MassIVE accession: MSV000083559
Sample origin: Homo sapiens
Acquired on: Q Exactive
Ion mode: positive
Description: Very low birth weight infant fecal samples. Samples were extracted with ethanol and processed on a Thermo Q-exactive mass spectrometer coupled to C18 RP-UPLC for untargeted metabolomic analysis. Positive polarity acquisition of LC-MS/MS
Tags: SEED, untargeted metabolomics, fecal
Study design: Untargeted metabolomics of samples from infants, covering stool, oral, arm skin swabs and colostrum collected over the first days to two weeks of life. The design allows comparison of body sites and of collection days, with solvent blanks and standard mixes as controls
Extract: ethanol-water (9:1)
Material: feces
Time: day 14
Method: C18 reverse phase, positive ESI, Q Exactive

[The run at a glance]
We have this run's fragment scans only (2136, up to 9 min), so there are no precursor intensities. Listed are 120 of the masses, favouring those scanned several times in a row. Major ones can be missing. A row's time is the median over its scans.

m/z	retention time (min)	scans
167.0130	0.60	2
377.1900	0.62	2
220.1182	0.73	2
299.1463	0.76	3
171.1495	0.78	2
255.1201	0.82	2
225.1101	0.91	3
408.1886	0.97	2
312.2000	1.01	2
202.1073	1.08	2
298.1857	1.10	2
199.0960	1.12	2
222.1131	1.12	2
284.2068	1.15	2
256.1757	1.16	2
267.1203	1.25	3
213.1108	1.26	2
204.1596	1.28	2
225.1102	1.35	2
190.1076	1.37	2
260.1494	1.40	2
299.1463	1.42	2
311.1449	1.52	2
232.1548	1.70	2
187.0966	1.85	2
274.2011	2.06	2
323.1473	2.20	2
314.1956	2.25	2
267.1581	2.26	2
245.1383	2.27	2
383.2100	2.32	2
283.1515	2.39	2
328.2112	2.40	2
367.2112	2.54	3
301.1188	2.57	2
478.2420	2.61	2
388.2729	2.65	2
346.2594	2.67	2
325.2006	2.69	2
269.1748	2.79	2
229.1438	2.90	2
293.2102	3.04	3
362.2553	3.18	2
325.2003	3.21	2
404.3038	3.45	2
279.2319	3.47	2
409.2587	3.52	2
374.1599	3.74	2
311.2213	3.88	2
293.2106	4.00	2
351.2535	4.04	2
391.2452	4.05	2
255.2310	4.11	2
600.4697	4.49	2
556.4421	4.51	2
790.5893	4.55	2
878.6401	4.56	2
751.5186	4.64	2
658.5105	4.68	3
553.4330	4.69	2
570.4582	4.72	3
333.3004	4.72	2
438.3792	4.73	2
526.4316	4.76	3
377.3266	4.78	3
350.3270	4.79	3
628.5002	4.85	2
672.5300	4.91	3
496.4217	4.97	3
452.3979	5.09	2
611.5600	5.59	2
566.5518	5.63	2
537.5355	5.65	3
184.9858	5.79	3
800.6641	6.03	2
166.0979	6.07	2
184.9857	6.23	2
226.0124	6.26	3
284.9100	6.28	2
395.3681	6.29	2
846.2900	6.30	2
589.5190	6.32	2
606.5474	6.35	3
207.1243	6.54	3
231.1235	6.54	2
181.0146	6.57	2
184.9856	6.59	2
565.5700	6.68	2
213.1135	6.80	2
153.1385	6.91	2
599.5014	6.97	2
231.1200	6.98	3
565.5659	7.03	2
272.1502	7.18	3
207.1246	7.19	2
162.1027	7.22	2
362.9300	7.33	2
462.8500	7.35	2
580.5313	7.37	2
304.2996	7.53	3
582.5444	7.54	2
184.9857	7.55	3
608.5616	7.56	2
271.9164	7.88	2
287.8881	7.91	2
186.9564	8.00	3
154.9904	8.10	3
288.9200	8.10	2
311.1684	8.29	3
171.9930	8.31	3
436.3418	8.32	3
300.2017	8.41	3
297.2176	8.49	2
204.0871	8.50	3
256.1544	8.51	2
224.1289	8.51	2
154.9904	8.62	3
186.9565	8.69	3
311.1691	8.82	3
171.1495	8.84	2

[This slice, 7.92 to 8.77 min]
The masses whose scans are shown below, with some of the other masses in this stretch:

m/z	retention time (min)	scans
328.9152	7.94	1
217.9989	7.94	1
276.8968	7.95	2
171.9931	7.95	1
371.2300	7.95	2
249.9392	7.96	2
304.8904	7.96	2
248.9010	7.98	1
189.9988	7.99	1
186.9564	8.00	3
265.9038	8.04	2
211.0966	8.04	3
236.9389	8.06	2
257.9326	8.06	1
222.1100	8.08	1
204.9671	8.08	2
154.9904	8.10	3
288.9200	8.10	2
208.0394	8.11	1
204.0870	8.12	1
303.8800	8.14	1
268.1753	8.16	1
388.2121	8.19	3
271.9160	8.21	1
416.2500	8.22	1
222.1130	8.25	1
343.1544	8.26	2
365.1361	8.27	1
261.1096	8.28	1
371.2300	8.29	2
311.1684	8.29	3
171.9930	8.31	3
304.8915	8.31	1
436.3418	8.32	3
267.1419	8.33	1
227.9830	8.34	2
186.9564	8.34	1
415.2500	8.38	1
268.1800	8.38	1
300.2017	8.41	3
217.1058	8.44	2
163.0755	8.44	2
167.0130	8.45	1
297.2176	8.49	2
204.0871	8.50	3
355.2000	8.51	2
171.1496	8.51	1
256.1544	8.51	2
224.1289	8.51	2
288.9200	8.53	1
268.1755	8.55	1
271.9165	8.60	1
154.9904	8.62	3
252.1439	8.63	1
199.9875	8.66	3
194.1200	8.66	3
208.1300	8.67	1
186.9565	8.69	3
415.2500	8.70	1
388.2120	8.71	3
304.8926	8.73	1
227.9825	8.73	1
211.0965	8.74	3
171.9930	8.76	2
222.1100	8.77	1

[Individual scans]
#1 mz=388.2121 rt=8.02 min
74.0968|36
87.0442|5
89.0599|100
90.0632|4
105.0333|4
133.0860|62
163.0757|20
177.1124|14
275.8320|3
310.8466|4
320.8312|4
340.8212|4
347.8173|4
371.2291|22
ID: Ion formula probably C22H30NO5+.
Assigned peaks:
  74.0968 C4H12N+
  87.0442 C4H7O2+
  105.0333 C7H5O+
  163.0757 C10H11O2+

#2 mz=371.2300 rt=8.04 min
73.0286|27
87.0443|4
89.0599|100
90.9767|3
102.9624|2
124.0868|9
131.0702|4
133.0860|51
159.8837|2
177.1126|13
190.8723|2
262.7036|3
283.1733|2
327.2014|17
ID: Tentatively Octaethylene glycol, OCCOCCOCCOCCOCCOCCOCCOCCO (C16H34O9, [M+H]+).
Assigned peaks:
  73.0286 C3H5O2+
  87.0443 C4H7O2+
  89.0599 C4H9O2+
  133.0860 C6H13O3+
  177.1126 C8H17O4+
  327.2014 C14H31O8+ (C2H4O lost)
Structure candidates for C16H34O9 [M+H]+, most likely first:
  Octaethylene glycol, OCCOCCOCCOCCOCCOCCOCCOCCO (0.65)
  other (0.35)

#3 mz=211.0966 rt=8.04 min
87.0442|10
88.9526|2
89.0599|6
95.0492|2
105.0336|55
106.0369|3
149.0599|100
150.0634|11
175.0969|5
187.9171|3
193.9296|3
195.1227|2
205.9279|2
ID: Tentatively 2-(2-Hydroxyethoxy)ethyl benzoate, O=C(OCCOCCO)c1ccccc1 or a related isomer (C11H14O4, [M+H]+).
Assigned peaks:
  87.0442 C4H7O2+
  89.0599 C4H9O2+
  105.0336 C7H5O+
  149.0599 C9H9O2+ (C2H6O2 lost)
Structure candidates for C11H14O4 [M+H]+, most likely first:
  2-(2-Hydroxyethoxy)ethyl benzoate, O=C(OCCOCCO)c1ccccc1 (0.44)
  other (0.56)

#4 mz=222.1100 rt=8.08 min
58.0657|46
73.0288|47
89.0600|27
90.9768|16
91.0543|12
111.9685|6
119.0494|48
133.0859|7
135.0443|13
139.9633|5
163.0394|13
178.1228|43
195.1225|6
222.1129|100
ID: C12H16NO3+; most likely C12H15NO3 as [M+H]+. No structure assigned.
Assigned peaks:
  58.0657 C3H8N+
  73.0288 C3H5O2+
  91.0543 C7H7+
  119.0494 C8H7O+
  135.0443 C8H7O2+ (C4H9NO lost)
  163.0394 C9H7O3+ (C3H9N lost)
  178.1228 C11H16NO+ (CO2 lost)
  222.1129 C12H16NO3+ precursor

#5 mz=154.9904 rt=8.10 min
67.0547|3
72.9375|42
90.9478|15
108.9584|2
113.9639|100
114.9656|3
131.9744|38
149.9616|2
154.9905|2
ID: Likely inorganic or metal-containing ion.

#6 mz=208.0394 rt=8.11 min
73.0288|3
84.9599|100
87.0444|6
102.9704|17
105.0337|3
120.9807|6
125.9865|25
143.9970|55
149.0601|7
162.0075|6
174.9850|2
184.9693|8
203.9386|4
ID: Probably not a sample metabolite as such: calcium adduct ion, CaC7H10N3O2+.

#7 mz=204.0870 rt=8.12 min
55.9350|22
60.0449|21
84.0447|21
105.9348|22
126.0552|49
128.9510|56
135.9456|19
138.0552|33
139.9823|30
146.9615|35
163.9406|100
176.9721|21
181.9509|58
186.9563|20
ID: Ion formula C8H14NO5+; adduct and structure open. Much of the strong signal is not assigned to this ion.

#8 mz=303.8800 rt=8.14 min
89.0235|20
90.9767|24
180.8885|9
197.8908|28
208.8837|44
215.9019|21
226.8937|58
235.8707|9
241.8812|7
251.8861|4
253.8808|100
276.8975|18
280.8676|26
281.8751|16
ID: Likely inorganic or metal-containing ion.

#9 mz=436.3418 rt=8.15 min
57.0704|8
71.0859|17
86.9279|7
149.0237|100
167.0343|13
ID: C26H46NO4+; most likely C26H42O4 as [M+NH4]+. No structure assigned.
Assigned peaks:
  57.0704 C4H9+
  71.0859 C5H11+
  149.0237 C8H5O3+
  167.0343 C8H7O4+
Structure candidates for C26H42O4 [M+NH4]+, most likely first:
  Dinonyl phthalate, CCCCCCCCCOC(=O)c1ccccc1C(=O)OCCCCCCCCC (0.11)
  Octyl decyl phthalate, CCCCCCCCCCOC(=O)c1ccccc1C(=O)OCCCCCCCC (0.05)
  1-O-heptyl 2-O-undecyl benzene-1,2-dicarboxylate, CCCCCCCCCCCOC(=O)c1ccccc1C(=O)OCCCCCCC (0.04)
  bis(2-ethylheptyl) benzene-1,2-dicarboxylate, CCCCCC(CC)COC(=O)c1ccccc1C(=O)OCC(CC)CCCCC (0.03)
  other (0.77)

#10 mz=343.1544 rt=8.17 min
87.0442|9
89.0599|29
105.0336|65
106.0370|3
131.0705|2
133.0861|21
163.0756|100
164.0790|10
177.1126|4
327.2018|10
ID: Tentatively Di(propylene glycol) dibenzoate, CC(COCC(C)OC(=O)c1ccccc1)OC(=O)c1ccccc1 (C20H22O5, [M+H]+).
Assigned peaks:
  87.0442 C4H7O2+
  105.0336 C7H5O+
  163.0756 C10H11O2+
Structure candidates for C20H22O5 [M+H]+, most likely first:
  Di(propylene glycol) dibenzoate, CC(COCC(C)OC(=O)c1ccccc1)OC(=O)c1ccccc1 (0.59)
  2-(2-benzoyloxypropoxy)propyl benzoate, CC(COC(=O)c1ccccc1)OCC(C)OC(=O)c1ccccc1 (0.11)
  3-(3-benzoyloxypropoxy)propyl benzoate, O=C(OCCCOCCCOC(=O)c1ccccc1)c1ccccc1 (0.10)
  2-(1-benzoyloxypropan-2-yloxy)propyl benzoate, CC(COC(=O)c1ccccc1)OC(C)COC(=O)c1ccccc1 (0.09)
  other (0.11)

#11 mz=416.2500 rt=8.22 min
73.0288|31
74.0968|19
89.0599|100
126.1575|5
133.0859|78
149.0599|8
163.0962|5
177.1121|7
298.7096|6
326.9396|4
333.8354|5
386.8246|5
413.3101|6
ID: C17H38NO10+; most likely C17H34O10 as [M+NH4]+. No structure assigned.
Assigned peaks:
  73.0288 C3H5O2+
  89.0599 C4H9O2+
  133.0859 C6H13O3+
  149.0599 C9H9O2+
  163.0962 C7H15O4+
  177.1121 C8H17O4+
Structure candidates for C17H34O10 [M+NH4]+, most likely first:
  O=COCCOCCOCCOCCOCCOCCOCCOCCO (in silico) (0.21)
  other (0.79)

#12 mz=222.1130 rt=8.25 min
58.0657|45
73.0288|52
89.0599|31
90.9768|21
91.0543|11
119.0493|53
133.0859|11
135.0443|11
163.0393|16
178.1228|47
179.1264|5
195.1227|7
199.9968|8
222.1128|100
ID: Ion formula probably C12H16NO3+.
Assigned peaks:
  58.0657 C3H8N+
  73.0288 C3H5O2+
  91.0543 C7H7+
  119.0493 C8H7O+
  135.0443 C8H7O2+ (C4H9NO lost)
  163.0393 C9H7O3+ (C3H9N lost)
  178.1228 C11H16NO+ (CO2 lost)
  222.1128 C12H16NO3+ precursor

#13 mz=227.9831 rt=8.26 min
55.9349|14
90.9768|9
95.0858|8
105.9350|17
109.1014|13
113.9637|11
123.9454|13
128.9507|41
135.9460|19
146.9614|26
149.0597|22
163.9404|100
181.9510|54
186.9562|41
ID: Likely inorganic or metal-containing ion.

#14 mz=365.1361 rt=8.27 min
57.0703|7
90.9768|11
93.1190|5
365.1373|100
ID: Ion formula probably C20H22NaO5+. This ion alone may not settle the call.

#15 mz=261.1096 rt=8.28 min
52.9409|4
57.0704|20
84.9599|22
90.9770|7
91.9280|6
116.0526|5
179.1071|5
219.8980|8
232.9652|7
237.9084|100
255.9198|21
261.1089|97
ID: Likely inorganic or metal-containing ion.

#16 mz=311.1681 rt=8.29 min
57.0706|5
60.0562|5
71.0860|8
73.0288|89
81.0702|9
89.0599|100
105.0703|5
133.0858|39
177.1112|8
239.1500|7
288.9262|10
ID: Tentatively O=COCCOCCOCCOCCOCCOCCO or a related isomer (C13H26O8, [M+H]+).
Assigned peaks:
  57.0706 C4H9+
  71.0860 C5H11+
  73.0288 C3H5O2+
  81.0702 C6H9+
  89.0599 C4H9O2+
  105.0703 C8H9+
  133.0858 C6H13O3+
  177.1112 C8H17O4+
  239.1500 C10H23O6+ (C3H4O2 lost)
Structure candidates for C13H26O8 [M+H]+, most likely first:
  O=COCCOCCOCCOCCOCCOCCO (0.50)
  O=C(O)CCOCCOCCOCCOCCOCCO (0.03)
  other (0.47)

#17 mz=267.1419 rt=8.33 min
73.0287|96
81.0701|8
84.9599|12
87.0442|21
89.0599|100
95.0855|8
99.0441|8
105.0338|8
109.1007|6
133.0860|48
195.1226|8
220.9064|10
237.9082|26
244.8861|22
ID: Ion formula probably C11H23O7+. A better scan would help confirm this.
Assigned peaks:
  73.0287 C3H5O2+
  81.0701 C6H9+
  87.0442 C4H7O2+
  89.0599 C4H9O2+
  95.0855 C7H11+
  99.0441 C5H7O2+
  105.0338 C7H5O+
  109.1007 C8H13+
  133.0860 C6H13O3+
  195.1226 C8H19O5+ (C3H4O2 lost)
Structure candidates for C11H22O7 [M+H]+, most likely first:
  O=COCCOCCOCCOCCOCCO (in silico) (0.12)
  other (0.88)

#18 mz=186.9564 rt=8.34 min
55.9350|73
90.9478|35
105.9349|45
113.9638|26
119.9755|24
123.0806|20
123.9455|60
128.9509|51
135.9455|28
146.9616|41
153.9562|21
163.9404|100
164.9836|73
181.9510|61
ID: Likely inorganic or metal-containing ion.

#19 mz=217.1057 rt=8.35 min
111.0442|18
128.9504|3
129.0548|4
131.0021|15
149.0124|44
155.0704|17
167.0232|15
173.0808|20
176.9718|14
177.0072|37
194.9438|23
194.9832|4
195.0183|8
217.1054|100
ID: Ion formula probably C9H14N4NaO+. A better scan would help confirm this.

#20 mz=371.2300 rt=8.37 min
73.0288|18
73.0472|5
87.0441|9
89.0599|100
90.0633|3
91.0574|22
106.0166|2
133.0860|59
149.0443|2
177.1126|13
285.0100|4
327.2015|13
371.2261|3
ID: Tentatively Octaethylene glycol, OCCOCCOCCOCCOCCOCCOCCOCCO (C16H34O9, [M+H]+).
Assigned peaks:
  73.0288 C3H5O2+
  87.0441 C4H7O2+
  89.0599 C4H9O2+
  133.0860 C6H13O3+
  177.1126 C8H17O4+
  327.2015 C14H31O8+ (C2H4O lost)
  371.2261 C16H35O9+ precursor
Structure candidates for C16H34O9 [M+H]+, most likely first:
  Octaethylene glycol, OCCOCCOCCOCCOCCOCCOCCOCCO (0.65)
  other (0.35)

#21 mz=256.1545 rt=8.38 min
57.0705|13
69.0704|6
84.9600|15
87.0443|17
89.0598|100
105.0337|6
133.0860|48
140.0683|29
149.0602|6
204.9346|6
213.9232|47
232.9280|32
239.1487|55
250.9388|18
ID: Ion formula C13H22NO4+; adduct and structure open. This ion alone may not settle the call.

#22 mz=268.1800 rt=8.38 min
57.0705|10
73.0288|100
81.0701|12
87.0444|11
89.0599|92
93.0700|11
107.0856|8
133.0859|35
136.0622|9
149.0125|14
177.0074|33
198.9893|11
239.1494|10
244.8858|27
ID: Ion formula probably C17H22N3+. The call may need more than this one scan. Much of the strong signal is not assigned to this ion.

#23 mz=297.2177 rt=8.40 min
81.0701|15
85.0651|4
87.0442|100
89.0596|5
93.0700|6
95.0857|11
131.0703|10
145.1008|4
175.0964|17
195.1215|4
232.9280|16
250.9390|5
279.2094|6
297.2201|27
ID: Small ions: 95.0857 C7H11+, 93.0700 C7H9+, 87.0442 C4H7O2+, 81.0701 C6H9+. No formula scored well. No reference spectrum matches.

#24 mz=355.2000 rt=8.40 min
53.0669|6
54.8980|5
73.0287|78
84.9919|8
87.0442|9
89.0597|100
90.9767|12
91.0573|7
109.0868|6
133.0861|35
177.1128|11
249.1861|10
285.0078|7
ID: Small ions: 89.0597 C4H9O2+, 87.0442 C4H7O2+, 73.0287 C3H5O2+. Possible markers: 89.0597 (polyethylene glycol unit). Ranked ion formulas (unconfirmed): C17H33NaO4P+ 0.10. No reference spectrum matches.

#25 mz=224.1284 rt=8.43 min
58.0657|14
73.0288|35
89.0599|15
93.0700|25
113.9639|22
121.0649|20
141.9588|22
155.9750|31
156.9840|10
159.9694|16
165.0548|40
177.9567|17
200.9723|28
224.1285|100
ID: Ion formula C12H18NO3+; adduct and structure open. A better scan would help confirm this.

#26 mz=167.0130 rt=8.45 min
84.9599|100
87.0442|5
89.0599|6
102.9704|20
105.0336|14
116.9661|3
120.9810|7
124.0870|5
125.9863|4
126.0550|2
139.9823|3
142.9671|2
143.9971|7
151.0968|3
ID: Likely inorganic or metal-containing ion.

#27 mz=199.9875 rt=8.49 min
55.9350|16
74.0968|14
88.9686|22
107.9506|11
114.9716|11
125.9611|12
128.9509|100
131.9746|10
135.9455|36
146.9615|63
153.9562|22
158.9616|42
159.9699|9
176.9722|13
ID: Likely inorganic or metal-containing ion.

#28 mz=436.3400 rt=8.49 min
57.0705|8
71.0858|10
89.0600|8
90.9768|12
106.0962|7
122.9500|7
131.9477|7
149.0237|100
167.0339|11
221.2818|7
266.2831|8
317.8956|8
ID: C26H46NO4+; most likely C26H42O4 as [M+NH4]+. No structure assigned. Class: Benzene and substituted derivatives.
Assigned peaks:
  57.0705 C4H9+
  71.0858 C5H11+
  149.0237 C8H5O3+
  167.0339 C8H7O4+
  266.2831 C18H36N+
Structure candidates for C26H42O4 [M+NH4]+, most likely first:
  Dinonyl phthalate, CCCCCCCCCOC(=O)c1ccccc1C(=O)OCCCCCCCCC (0.11)
  Octyl decyl phthalate, CCCCCCCCCCOC(=O)c1ccccc1C(=O)OCCCCCCCC (0.05)
  1-O-heptyl 2-O-undecyl benzene-1,2-dicarboxylate, CCCCCCCCCCCOC(=O)c1ccccc1C(=O)OCCCCCCC (0.04)
  bis(2-ethylheptyl) benzene-1,2-dicarboxylate, CCCCCC(CC)COC(=O)c1ccccc1C(=O)OCC(CC)CCCCC (0.03)
  other (0.77)

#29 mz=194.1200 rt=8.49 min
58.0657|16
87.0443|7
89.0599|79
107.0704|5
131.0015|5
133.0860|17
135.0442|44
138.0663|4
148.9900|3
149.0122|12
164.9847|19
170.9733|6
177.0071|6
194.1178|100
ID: C11H16NO2+; most likely C11H15NO2 as [M+H]+. No structure assigned.
Assigned peaks:
  58.0657 C3H8N+
  87.0443 C4H7O2+
  135.0442 C8H7O2+ (C3H9N lost)
  194.1178 C11H16NO2+ precursor

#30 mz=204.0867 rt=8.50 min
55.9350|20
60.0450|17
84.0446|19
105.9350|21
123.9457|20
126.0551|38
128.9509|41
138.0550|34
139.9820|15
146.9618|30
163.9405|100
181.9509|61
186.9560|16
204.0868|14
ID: Ion formula C8H14NO5+; adduct and structure open. Much of the strong signal is not assigned to this ion.

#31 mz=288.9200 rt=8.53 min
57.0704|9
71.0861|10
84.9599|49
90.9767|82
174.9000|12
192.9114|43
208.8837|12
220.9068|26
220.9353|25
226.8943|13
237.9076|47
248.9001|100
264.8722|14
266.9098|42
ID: Likely inorganic or metal-containing ion.

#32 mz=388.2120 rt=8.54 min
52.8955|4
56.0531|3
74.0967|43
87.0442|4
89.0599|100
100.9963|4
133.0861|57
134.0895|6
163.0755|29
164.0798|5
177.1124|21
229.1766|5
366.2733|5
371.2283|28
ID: Ion formula probably C22H30NO5+.
Assigned peaks:
  74.0967 C4H12N+
  163.0755 C10H11O2+

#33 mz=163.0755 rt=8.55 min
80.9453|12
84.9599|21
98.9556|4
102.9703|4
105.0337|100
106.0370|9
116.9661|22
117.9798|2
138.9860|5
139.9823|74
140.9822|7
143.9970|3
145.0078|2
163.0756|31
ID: Ion formula C10H11O2+; adduct and structure open. May be an in-source fragment.

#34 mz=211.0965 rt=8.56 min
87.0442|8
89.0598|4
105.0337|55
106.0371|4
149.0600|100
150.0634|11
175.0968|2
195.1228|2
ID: Tentatively 2-(2-Hydroxyethoxy)ethyl benzoate, O=C(OCCOCCO)c1ccccc1 or a related isomer (C11H14O4, [M+H]+). Class: Benzene and substituted derivatives.
Assigned peaks:
  87.0442 C4H7O2+
  105.0337 C7H5O+
  149.0600 C9H9O2+ (C2H6O2 lost)
Structure candidates for C11H14O4 [M+H]+, most likely first:
  2-(2-Hydroxyethoxy)ethyl benzoate, O=C(OCCOCCO)c1ccccc1 (0.45)
  other (0.55)

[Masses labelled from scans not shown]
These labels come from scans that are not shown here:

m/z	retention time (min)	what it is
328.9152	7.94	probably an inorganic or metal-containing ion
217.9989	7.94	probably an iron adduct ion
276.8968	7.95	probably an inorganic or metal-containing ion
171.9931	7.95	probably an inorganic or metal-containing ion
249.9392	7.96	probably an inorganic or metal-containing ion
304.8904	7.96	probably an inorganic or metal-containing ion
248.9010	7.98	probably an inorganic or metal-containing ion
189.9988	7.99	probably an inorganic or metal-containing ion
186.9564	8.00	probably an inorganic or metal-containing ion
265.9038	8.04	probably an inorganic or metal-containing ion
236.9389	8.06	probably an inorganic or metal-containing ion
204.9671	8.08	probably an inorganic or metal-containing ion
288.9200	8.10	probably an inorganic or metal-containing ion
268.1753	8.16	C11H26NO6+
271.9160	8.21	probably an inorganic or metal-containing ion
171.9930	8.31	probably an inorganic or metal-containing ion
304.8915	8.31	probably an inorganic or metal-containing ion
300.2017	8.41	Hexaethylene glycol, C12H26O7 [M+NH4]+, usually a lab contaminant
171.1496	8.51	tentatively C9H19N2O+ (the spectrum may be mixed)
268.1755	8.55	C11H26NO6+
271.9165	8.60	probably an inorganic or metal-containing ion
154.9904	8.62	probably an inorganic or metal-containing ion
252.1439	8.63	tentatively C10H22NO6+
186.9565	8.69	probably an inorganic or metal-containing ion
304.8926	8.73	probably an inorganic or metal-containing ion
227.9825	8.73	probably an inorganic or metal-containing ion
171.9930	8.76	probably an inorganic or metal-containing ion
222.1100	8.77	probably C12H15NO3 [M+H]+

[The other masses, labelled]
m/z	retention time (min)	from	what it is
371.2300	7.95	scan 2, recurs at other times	tentatively Octaethylene glycol, C16H34O9 [M+H]+, usually a lab contaminant (perhaps background, or a peak's tail)
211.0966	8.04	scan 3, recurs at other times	tentatively 2-(2-Hydroxyethoxy)ethyl benzoate or an isomer, C11H14O4 [M+H]+, usually a lab contaminant (perhaps background, or a peak's tail)
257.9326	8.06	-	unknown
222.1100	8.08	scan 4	probably C12H15NO3 [M+H]+
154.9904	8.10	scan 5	probably an inorganic or metal-containing ion
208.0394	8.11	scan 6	probably a calcium adduct ion
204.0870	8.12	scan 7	probably C8H14NO5+ (the spectrum may be mixed)
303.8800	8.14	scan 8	probably an inorganic or metal-containing ion
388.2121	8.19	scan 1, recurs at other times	tentatively C22H30NO5+ (perhaps background, or a peak's tail)
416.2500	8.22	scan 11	probably C17H34O10 [M+NH4]+
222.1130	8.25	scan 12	tentatively C12H16NO3+
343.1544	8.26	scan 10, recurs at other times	tentatively Di(propylene glycol) dibenzoate, C20H22O5 [M+H]+, usually a lab contaminant (perhaps background, or a peak's tail)
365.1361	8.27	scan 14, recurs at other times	tentatively C20H22NaO5+ (perhaps background, or a peak's tail)
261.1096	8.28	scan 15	probably an inorganic or metal-containing ion
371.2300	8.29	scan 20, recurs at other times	tentatively Octaethylene glycol, C16H34O9 [M+H]+, usually a lab contaminant (perhaps background, or a peak's tail)
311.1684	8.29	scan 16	tentatively O=COCCOCCOCCOCCOCCOCCO or an isomer, C13H26O8 [M+H]+, usually a lab contaminant
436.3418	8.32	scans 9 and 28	probably C26H42O4 [M+NH4]+
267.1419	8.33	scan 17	tentatively C11H23O7+
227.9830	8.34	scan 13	probably an inorganic or metal-containing ion
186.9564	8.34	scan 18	probably an inorganic or metal-containing ion
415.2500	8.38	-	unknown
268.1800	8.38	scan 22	tentatively C17H22N3+ (the spectrum may be mixed)
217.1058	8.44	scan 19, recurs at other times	tentatively C9H14N4NaO+ (perhaps background, or a peak's tail)
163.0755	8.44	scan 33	probably C10H11O2+
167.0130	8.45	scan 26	probably an inorganic or metal-containing ion
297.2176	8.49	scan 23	unknown
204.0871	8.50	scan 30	probably C8H14NO5+ (the spectrum may be mixed)
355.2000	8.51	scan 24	unknown
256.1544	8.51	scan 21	probably C13H22NO4+
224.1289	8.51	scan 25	probably C12H18NO3+
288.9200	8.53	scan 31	probably an inorganic or metal-containing ion
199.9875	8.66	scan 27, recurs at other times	probably an inorganic or metal-containing ion (perhaps background, or a peak's tail)
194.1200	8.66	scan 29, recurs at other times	probably C11H15NO2 [M+H]+ (perhaps background, or a peak's tail)
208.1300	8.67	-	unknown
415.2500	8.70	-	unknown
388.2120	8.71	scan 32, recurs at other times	tentatively C22H30NO5+ (perhaps background, or a peak's tail)
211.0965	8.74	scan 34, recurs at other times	tentatively 2-(2-Hydroxyethoxy)ethyl benzoate or an isomer, C11H14O4 [M+H]+, usually a lab contaminant (perhaps background, or a peak's tail)